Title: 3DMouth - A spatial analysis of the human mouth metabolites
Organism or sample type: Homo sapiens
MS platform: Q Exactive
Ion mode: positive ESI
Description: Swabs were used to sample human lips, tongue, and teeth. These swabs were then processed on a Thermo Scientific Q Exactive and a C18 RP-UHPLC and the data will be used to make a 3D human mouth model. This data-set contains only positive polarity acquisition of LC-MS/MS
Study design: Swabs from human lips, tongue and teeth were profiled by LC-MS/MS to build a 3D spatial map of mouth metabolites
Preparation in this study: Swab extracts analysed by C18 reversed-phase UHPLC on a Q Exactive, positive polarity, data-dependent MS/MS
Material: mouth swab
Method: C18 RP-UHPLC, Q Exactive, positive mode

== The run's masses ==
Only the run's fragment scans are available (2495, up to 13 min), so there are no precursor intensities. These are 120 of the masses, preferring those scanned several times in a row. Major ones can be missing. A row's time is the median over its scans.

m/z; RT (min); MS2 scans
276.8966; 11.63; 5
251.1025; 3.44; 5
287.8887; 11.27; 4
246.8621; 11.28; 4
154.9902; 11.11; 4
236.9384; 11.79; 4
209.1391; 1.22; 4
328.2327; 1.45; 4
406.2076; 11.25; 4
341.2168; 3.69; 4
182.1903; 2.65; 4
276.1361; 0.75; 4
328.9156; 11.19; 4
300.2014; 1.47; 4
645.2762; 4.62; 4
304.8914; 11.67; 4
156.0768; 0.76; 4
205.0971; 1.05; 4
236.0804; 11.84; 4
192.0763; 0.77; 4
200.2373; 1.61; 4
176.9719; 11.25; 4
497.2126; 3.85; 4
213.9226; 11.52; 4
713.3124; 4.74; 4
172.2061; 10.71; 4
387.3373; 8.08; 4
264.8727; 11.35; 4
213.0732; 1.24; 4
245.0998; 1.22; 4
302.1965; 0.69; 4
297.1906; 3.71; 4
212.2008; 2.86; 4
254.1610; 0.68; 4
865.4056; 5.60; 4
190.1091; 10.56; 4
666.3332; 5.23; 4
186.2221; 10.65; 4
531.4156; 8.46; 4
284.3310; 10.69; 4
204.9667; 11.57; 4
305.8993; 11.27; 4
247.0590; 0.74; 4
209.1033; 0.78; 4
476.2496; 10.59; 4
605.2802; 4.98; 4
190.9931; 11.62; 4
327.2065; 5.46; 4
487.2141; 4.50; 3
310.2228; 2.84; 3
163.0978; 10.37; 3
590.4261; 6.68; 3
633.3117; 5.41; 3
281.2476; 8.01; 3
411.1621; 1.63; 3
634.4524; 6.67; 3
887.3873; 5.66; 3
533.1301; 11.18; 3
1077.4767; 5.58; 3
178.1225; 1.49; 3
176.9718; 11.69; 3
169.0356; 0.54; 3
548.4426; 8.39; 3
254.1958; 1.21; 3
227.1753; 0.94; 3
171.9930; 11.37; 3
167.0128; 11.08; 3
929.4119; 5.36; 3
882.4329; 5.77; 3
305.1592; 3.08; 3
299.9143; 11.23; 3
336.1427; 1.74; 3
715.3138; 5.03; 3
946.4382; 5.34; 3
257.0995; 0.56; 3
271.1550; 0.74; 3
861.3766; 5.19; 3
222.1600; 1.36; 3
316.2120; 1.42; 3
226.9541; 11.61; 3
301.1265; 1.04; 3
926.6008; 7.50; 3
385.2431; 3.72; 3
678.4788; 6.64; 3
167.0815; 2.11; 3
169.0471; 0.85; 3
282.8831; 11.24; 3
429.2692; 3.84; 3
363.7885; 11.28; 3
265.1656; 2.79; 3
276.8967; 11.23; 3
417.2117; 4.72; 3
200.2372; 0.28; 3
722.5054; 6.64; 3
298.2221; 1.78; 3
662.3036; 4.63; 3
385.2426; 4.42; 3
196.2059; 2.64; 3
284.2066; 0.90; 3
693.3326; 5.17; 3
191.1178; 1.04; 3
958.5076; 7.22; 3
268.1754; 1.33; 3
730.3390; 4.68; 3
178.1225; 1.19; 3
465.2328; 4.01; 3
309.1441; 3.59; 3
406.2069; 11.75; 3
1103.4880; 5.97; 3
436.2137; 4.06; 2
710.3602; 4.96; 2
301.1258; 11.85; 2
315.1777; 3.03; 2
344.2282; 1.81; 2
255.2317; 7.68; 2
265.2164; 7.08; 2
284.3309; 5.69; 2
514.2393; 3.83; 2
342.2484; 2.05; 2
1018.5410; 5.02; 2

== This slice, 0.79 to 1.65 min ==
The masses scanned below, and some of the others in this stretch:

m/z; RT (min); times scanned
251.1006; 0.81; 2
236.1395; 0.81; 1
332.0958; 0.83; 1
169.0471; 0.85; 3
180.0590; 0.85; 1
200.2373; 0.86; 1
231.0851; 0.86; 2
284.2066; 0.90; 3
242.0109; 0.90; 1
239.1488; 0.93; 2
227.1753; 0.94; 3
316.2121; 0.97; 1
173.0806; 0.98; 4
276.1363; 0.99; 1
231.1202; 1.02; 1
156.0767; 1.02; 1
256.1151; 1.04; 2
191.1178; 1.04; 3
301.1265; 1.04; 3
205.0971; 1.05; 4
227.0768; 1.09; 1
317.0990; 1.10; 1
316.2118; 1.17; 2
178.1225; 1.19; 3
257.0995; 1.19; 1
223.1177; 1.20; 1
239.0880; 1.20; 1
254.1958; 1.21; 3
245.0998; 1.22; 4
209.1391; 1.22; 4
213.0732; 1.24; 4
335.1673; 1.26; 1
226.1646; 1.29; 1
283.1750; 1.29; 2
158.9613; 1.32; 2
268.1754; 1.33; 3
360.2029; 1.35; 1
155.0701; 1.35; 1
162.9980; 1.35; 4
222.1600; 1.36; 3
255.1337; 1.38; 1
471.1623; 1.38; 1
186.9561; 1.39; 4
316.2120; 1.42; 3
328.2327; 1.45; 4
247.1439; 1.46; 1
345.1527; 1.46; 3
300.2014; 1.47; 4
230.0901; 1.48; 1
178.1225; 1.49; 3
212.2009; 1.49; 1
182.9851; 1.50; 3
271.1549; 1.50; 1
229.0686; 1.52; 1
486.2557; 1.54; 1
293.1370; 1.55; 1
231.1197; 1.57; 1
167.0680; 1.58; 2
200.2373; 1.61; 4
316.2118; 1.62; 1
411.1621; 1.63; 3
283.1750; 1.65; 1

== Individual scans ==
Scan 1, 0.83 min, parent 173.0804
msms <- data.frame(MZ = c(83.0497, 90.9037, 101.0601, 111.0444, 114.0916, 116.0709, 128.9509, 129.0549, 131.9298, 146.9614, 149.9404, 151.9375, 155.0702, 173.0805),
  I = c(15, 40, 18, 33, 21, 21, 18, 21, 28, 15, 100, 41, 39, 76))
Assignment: Composition C8H13O4+; not identified further. Possibly formed in the source. Some main peaks are unassigned, so the spectrum may be mixed.

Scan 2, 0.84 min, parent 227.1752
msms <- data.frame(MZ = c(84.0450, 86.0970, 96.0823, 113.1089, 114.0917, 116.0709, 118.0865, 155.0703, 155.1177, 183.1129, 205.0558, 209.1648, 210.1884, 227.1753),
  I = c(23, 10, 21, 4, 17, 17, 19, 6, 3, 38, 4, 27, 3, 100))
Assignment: Composition C12H23N2O2+; not identified further.
Assigned peaks: 84.0450 = C4H6NO+; 86.0970 = C5H12N+; 114.0917 = C6H12NO+; 116.0709 = C5H10NO2+; 118.0865 = C5H12NO2+; 155.1177 = C8H15N2O+ loss of C4H8O; 183.1129 = C9H15N2O2+ loss of C3H8; 209.1648 = C12H21N2O+ loss of H2O; 227.1753 = C12H23N2O2+ (precursor)

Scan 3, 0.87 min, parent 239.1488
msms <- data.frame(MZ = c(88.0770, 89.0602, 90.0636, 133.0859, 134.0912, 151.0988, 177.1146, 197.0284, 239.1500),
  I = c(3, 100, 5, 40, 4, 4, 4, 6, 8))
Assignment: Composition C10H23O6+; not identified further. Possibly formed in the source.
Assigned peaks: 89.0602 = C4H9O2+; 239.1500 = C10H23O6+ (precursor)

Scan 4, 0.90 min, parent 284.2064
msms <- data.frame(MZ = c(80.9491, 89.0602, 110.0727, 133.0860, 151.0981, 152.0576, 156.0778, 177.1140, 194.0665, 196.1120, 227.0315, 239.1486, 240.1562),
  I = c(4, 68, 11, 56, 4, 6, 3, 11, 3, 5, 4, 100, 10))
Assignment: [M+NH4]+ of C12H26O6; best candidate, uncertain: 3,6,9,12,15-Pentaoxaheptadecan-1-ol, CCOCCOCCOCCOCCOCCO. Class: Organooxygen compounds.
Assigned peaks: 89.0602 = C4H9O2+; 239.1486 = C10H23O6+ loss of C2H7N
Ranked candidates for C12H26O6 [M+NH4]+: 3,6,9,12,15-Pentaoxaheptadecan-1-ol, CCOCCOCCOCCOCCOCCO: 0.53; none of these: 0.47

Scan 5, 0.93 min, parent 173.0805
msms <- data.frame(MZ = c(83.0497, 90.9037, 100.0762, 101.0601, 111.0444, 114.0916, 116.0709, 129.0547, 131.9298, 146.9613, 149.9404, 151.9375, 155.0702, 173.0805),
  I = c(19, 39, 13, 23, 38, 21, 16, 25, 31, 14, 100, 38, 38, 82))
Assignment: Composition C8H13O4+; not identified further. Possibly formed in the source. Some main peaks are unassigned, so the spectrum may be mixed.

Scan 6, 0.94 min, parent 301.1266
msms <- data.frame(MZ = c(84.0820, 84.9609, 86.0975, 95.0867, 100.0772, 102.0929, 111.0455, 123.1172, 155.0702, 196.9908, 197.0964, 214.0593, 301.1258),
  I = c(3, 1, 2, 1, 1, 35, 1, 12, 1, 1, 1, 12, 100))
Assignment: Best ion formula, uncertain: C13H18N4NaO3+. Another ion of the same compound would help confirm this.

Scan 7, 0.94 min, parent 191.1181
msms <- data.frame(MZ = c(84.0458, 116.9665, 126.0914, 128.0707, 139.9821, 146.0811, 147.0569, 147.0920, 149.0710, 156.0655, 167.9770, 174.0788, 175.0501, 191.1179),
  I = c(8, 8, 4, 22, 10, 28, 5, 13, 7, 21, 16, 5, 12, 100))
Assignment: Best ion formula, uncertain: C11H15N2O+.

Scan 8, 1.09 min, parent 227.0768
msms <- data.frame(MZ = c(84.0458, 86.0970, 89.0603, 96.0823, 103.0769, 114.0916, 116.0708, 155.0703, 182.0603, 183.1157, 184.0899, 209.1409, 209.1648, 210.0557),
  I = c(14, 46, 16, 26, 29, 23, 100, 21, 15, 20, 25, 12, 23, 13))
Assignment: Small ions: 116.0708 C5H10NO2+, 89.0603 C4H9O2+. Often a marker: 89.0603 (polyethylene glycol unit); isomers are possible.

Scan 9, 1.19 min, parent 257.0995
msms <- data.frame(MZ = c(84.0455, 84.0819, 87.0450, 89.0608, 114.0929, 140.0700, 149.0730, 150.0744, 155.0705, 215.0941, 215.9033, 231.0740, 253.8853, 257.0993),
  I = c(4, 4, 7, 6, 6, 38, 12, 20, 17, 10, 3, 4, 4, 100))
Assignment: Composition C10H18NaO6+; not identified further. Another ion of the same compound would help confirm this.

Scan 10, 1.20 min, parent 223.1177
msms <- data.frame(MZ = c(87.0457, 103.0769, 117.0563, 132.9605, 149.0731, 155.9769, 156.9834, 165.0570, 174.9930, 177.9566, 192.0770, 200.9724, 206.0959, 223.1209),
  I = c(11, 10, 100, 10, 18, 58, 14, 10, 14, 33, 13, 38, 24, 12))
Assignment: Composition C9H19O6+; not identified further. This scan alone may not settle the call. Some main peaks are unassigned, so the spectrum may be mixed.

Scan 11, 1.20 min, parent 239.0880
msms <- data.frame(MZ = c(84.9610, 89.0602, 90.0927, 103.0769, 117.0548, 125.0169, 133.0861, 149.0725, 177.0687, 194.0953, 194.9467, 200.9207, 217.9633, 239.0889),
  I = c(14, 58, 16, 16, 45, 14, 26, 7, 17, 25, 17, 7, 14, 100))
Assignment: Composition C10H16NaO5+; not identified further. Another ion of the same compound would help confirm this.

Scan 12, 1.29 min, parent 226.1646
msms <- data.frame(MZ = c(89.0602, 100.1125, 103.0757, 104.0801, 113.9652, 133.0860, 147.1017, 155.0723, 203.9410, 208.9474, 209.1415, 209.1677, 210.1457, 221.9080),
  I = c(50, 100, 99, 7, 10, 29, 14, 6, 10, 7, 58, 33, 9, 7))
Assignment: Composition C9H24NO5+; not identified further. Class: Organooxygen compounds. This scan alone may not settle the call.
Assigned peaks: 89.0602 = C4H9O2+; 103.0757 = C5H11O2+; 147.1017 = C7H15O3+

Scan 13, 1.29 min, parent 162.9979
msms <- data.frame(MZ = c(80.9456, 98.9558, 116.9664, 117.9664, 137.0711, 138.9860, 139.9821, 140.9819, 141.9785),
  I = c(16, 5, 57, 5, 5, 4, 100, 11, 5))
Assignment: Reads as inorganic or metal-containing ion.

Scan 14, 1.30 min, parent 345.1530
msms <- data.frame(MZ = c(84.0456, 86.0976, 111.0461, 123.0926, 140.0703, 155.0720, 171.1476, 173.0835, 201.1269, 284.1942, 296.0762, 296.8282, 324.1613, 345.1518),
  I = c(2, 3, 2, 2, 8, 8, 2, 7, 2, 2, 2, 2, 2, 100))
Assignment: Small ions: 123.0926 C7H11N2+, 86.0976 C5H12N+, 84.0456 C4H6NO+. Often a marker: 86.0976 (leucine or isoleucine immonium), 84.0456 (glutamate or glutamine fragment); isomers are possible.

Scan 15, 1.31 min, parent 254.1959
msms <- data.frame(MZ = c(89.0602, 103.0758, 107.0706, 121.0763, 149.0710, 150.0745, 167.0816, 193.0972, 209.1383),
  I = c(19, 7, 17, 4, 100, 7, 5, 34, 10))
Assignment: Best ion formula, uncertain: C11H28NO5+. This scan alone may not settle the call. Some main peaks are unassigned, so the spectrum may be mixed.

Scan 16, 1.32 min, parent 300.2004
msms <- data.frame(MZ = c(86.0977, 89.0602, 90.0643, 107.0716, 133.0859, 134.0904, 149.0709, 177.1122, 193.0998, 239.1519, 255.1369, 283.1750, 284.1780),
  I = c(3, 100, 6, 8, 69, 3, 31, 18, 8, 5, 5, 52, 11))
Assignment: [M+NH4]+ of C12H26O7, probably Hexaethylene glycol, OCCOCCOCCOCCOCCOCCO.
Assigned peaks: 89.0602 = C4H9O2+ from *CCOCCO; 283.1750 = C12H27O7+ loss of NH3
Ranked candidates for C12H26O7 [M+NH4]+: Hexaethylene glycol, OCCOCCOCCOCCOCCOCCO: 0.79; none of these: 0.21

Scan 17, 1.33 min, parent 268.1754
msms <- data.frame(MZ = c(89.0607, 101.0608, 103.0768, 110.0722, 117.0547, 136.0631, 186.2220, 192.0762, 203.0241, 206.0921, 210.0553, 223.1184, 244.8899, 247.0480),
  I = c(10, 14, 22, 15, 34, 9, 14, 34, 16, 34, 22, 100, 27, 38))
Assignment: Composition C11H26NO6+; not identified further. This scan alone may not settle the call.

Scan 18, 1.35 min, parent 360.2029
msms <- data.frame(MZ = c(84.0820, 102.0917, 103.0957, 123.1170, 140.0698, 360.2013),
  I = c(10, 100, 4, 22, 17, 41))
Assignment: Ion C17H30NO7+, likely [M+H]+ of C17H29NO7; structure open. This scan alone may not settle the call.
Assigned peaks: 102.0917 = C5H12NO+; 123.1170 = C9H15+; 360.2013 = C17H30NO7+ (precursor)
Ranked candidates for C17H29NO7 [M+H]+: CC1(C)CC(OC(=O)CC(CC(=O)O)C(=O)O)CC(C)(C)N1CCO (in silico): 0.11; none of these: 0.89

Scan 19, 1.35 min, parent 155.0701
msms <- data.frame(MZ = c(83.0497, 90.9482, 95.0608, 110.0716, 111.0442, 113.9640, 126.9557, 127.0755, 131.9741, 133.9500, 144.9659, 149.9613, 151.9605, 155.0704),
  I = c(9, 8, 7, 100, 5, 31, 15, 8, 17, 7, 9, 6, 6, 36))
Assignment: Best ion formula, uncertain: C8H11O3+. This scan alone may not settle the call.

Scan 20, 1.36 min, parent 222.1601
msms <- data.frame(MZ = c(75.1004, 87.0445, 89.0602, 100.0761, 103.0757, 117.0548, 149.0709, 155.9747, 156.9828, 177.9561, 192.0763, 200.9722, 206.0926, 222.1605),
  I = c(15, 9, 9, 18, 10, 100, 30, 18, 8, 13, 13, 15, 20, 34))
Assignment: Ion C12H20N3O+, likely [M+H]+ of C12H19N3O; structure open. Some main peaks are unassigned, so the spectrum may be mixed.

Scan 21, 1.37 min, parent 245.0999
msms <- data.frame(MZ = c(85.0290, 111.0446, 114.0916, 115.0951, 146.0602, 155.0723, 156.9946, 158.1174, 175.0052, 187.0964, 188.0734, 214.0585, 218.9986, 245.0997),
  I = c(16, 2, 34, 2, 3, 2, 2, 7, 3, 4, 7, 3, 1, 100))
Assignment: Unassigned.

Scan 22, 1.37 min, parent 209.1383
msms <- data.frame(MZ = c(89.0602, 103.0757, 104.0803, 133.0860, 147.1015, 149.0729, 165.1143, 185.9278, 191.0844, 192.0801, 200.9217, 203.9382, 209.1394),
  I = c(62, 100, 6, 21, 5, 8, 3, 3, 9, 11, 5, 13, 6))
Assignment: [M+H]+ of C9H20O5, probably COCCOCCOCCOCCO.
Assigned peaks: 89.0602 = C4H9O2+; 103.0757 = C5H11O2+ from *CCOCCOC; 147.1015 = C7H15O3+ from *CCOCCOCCOC; 209.1394 = C9H21O5+ (precursor)
Ranked candidates for C9H20O5 [M+H]+: COCCOCCOCCOCCO: 0.74; none of these: 0.26

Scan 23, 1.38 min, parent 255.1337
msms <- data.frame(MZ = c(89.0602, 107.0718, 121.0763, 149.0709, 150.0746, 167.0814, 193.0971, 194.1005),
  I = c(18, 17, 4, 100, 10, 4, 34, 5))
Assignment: [M+H]+ of C12H18N2O4; a weak lead is Cc1ccc(NC(=O)OCCOCCO)cc1N or something close to it. Class: Benzene and substituted derivatives.
Assigned peaks: 89.0602 = C4H9O2+; 121.0763 = C7H9N2+; 149.0709 = C8H9N2O+; 167.0814 = C8H11N2O2+ loss of C4H8O2; 193.0971 = C10H13N2O2+ loss of C2H6O2
Ranked candidates for C12H18N2O4 [M+H]+: Cc1ccc(NC(=O)OCCOCCO)cc1N: 0.39; Cc1ccc(N)cc1NC(=O)OCCOCCO: 0.21; Cc1c(N)cccc1NC(=O)OCCOCCO: 0.15; none of these: 0.25

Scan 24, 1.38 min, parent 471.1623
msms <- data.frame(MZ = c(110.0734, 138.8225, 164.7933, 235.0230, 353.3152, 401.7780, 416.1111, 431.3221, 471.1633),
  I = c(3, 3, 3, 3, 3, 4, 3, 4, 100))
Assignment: Composition C20H32KO10+; not identified further. Another ion of the same compound would help confirm this.

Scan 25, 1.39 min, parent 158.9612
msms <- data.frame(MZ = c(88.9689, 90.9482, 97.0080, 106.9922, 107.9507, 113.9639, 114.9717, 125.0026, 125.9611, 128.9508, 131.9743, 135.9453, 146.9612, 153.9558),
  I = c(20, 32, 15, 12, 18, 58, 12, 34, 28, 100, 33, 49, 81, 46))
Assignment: Reads as inorganic or metal-containing ion.

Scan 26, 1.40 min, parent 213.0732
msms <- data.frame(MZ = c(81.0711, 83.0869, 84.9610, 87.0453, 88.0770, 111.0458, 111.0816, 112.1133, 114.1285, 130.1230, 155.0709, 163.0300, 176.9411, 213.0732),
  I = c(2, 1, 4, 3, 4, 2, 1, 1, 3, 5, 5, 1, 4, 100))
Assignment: Best ion formula, uncertain: C8H14NaO5+. This scan alone may not settle the call.

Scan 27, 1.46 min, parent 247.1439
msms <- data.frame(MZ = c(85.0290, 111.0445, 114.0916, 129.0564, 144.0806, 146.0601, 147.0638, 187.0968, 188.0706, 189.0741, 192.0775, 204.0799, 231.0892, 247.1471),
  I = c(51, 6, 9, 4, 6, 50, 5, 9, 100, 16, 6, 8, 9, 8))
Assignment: Composition C14H19N2O2+; not identified further.
Assigned peaks: 85.0290 = C4H5O2+; 111.0445 = C6H7O2+; 114.0916 = C6H12NO+; 144.0806 = C10H10N+; 146.0601 = C9H8NO+; 188.0706 = C11H10NO2+ loss of C3H9N; 247.1471 = C14H19N2O2+ (precursor)

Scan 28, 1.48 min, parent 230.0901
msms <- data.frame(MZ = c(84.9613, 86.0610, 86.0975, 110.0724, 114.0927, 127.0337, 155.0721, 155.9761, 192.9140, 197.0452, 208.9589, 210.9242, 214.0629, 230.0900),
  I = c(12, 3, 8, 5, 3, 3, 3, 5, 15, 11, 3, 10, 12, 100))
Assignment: Composition C10H13N3NaO2+; not identified further. Another ion of the same compound would help confirm this.

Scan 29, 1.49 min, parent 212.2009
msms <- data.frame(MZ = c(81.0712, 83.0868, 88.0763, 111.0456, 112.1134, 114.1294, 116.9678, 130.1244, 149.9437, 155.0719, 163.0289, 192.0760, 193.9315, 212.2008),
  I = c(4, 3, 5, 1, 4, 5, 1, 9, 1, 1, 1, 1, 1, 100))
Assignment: Composition C13H26NO+; not identified further. This scan alone may not settle the call.

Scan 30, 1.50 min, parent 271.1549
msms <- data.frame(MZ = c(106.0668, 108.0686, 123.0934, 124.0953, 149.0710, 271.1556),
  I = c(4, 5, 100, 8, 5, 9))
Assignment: Best ion formula, uncertain: C15H19N4O+. This scan alone may not settle the call. Some main peaks are unassigned, so the spectrum may be mixed.

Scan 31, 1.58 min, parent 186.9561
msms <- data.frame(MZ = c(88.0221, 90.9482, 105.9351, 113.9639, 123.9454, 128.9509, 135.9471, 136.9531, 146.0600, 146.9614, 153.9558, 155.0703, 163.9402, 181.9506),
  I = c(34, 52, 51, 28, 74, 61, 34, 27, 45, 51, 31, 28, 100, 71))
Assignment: Reads as inorganic or metal-containing ion.

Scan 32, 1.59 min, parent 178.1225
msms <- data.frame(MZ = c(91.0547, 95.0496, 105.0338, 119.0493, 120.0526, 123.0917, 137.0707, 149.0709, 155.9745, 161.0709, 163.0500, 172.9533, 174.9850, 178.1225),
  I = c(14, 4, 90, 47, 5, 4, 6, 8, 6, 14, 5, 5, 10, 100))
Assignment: Best ion formula, uncertain: C11H16NO+.
Assigned peaks: 91.0547 = C7H7+ loss of C4H9NO; 95.0496 = C6H7O+ loss of C5H9N; 105.0338 = C7H5O+ loss of C4H11N; 119.0493 = C8H7O+ loss of C3H9N; 178.1225 = C11H16NO+ (precursor)

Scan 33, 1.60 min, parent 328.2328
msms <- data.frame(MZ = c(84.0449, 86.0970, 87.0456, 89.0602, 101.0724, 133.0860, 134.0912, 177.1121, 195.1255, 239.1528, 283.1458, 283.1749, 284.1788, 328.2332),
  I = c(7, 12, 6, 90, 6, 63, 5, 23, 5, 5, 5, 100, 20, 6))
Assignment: [M+NH4]+ of C14H30O7; best candidate, uncertain: CCOCCOCCOCCOCCOCCOCCO.
Assigned peaks: 89.0602 = C4H9O2+; 177.1121 = C8H17O4+; 283.1749 = C12H27O7+ loss of C2H7N; 328.2332 = C14H34NO7+ (precursor)
Ranked candidates for C14H30O7 [M+NH4]+: CCOCCOCCOCCOCCOCCOCCO: 0.61; none of these: 0.39

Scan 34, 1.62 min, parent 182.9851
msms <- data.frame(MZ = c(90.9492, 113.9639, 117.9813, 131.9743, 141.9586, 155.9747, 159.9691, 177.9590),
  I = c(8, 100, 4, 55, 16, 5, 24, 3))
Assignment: Reads as inorganic or metal-containing ion.

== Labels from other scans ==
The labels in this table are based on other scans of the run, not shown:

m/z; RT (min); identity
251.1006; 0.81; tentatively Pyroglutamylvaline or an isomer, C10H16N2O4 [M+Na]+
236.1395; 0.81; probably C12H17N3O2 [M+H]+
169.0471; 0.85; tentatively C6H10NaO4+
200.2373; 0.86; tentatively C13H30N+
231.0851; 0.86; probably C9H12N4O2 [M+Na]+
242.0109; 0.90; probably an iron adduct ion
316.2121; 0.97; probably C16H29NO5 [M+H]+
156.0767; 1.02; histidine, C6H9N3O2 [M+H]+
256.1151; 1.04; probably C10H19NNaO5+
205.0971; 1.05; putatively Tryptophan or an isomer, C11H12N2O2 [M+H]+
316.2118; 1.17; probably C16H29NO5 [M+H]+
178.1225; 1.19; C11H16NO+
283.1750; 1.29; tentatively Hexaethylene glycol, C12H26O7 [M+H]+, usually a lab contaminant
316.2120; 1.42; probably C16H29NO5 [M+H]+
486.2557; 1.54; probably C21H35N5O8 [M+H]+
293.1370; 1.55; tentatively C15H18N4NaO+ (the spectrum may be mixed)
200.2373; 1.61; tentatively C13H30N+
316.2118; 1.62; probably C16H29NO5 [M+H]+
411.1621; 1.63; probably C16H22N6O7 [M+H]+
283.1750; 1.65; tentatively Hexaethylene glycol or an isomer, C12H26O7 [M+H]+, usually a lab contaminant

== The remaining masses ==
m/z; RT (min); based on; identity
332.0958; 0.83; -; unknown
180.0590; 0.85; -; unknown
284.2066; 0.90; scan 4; tentatively 3,6,9,12,15-Pentaoxaheptadecan-1-ol, C12H26O6 [M+NH4]+, usually a lab contaminant
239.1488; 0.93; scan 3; C10H23O6+
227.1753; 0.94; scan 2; C12H23N2O2+
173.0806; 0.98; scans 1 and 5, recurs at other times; probably C8H13O4+ (the spectrum may be mixed) (perhaps background, or a peak's tail)
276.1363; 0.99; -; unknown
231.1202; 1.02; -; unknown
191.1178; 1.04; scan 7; tentatively C11H15N2O+
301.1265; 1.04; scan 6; tentatively C13H18N4NaO3+
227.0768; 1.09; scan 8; unknown
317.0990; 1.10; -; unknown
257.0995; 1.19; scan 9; probably C10H18NaO6+
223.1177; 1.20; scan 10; probably C9H19O6+ (the spectrum may be mixed)
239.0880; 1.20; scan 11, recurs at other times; probably C10H16NaO5+ (perhaps background, or a peak's tail)
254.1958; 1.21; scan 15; tentatively C11H28NO5+ (the spectrum may be mixed)
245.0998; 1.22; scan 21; unknown
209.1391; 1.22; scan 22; likely COCCOCCOCCOCCO, C9H20O5 [M+H]+, usually a lab contaminant
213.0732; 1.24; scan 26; tentatively C8H14NaO5+
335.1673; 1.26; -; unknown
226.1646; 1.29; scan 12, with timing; probably [M+NH4]+ of the molecule that gives 209.1391 (likely COCCOCCOCCOCCO), usually a lab contaminant
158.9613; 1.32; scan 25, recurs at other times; probably an inorganic or metal-containing ion (perhaps background, or a peak's tail)
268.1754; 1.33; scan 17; probably C11H26NO6+
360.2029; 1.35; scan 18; probably C17H29NO7 [M+H]+
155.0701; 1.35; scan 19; tentatively C8H11O3+
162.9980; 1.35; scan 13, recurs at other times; probably an inorganic or metal-containing ion (perhaps background, or a peak's tail)
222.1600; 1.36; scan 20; probably C12H19N3O [M+H]+ (the spectrum may be mixed)
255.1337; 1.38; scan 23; tentatively Cc1ccc(NC(=O)OCCOCCO)cc1N or an isomer, C12H18N2O4 [M+H]+
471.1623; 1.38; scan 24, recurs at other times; probably C20H32KO10+ (perhaps background, or a peak's tail)
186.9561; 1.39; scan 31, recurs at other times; probably an inorganic or metal-containing ion (perhaps background, or a peak's tail)
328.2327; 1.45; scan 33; tentatively CCOCCOCCOCCOCCOCCOCCO, C14H30O7 [M+NH4]+, usually a lab contaminant
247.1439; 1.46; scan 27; C14H19N2O2+
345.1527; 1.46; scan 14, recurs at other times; unknown (perhaps background, or a peak's tail)
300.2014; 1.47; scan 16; likely Hexaethylene glycol, C12H26O7 [M+NH4]+, usually a lab contaminant
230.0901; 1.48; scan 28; probably C10H13N3NaO2+
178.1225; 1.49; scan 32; tentatively C11H16NO+
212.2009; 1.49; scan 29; probably C13H26NO+
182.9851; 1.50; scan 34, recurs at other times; probably an inorganic or metal-containing ion (perhaps background, or a peak's tail)
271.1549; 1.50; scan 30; tentatively C15H19N4O+ (the spectrum may be mixed)
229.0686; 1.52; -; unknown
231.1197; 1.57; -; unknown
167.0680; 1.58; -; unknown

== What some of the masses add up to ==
- At 1.22 min, 2 masses probably come from one molecule, likely COCCOCCOCCOCCO (C9H20O5), usually a lab contaminant: 209.1391 [M+H]+ and 226.1646 [M+NH4]+.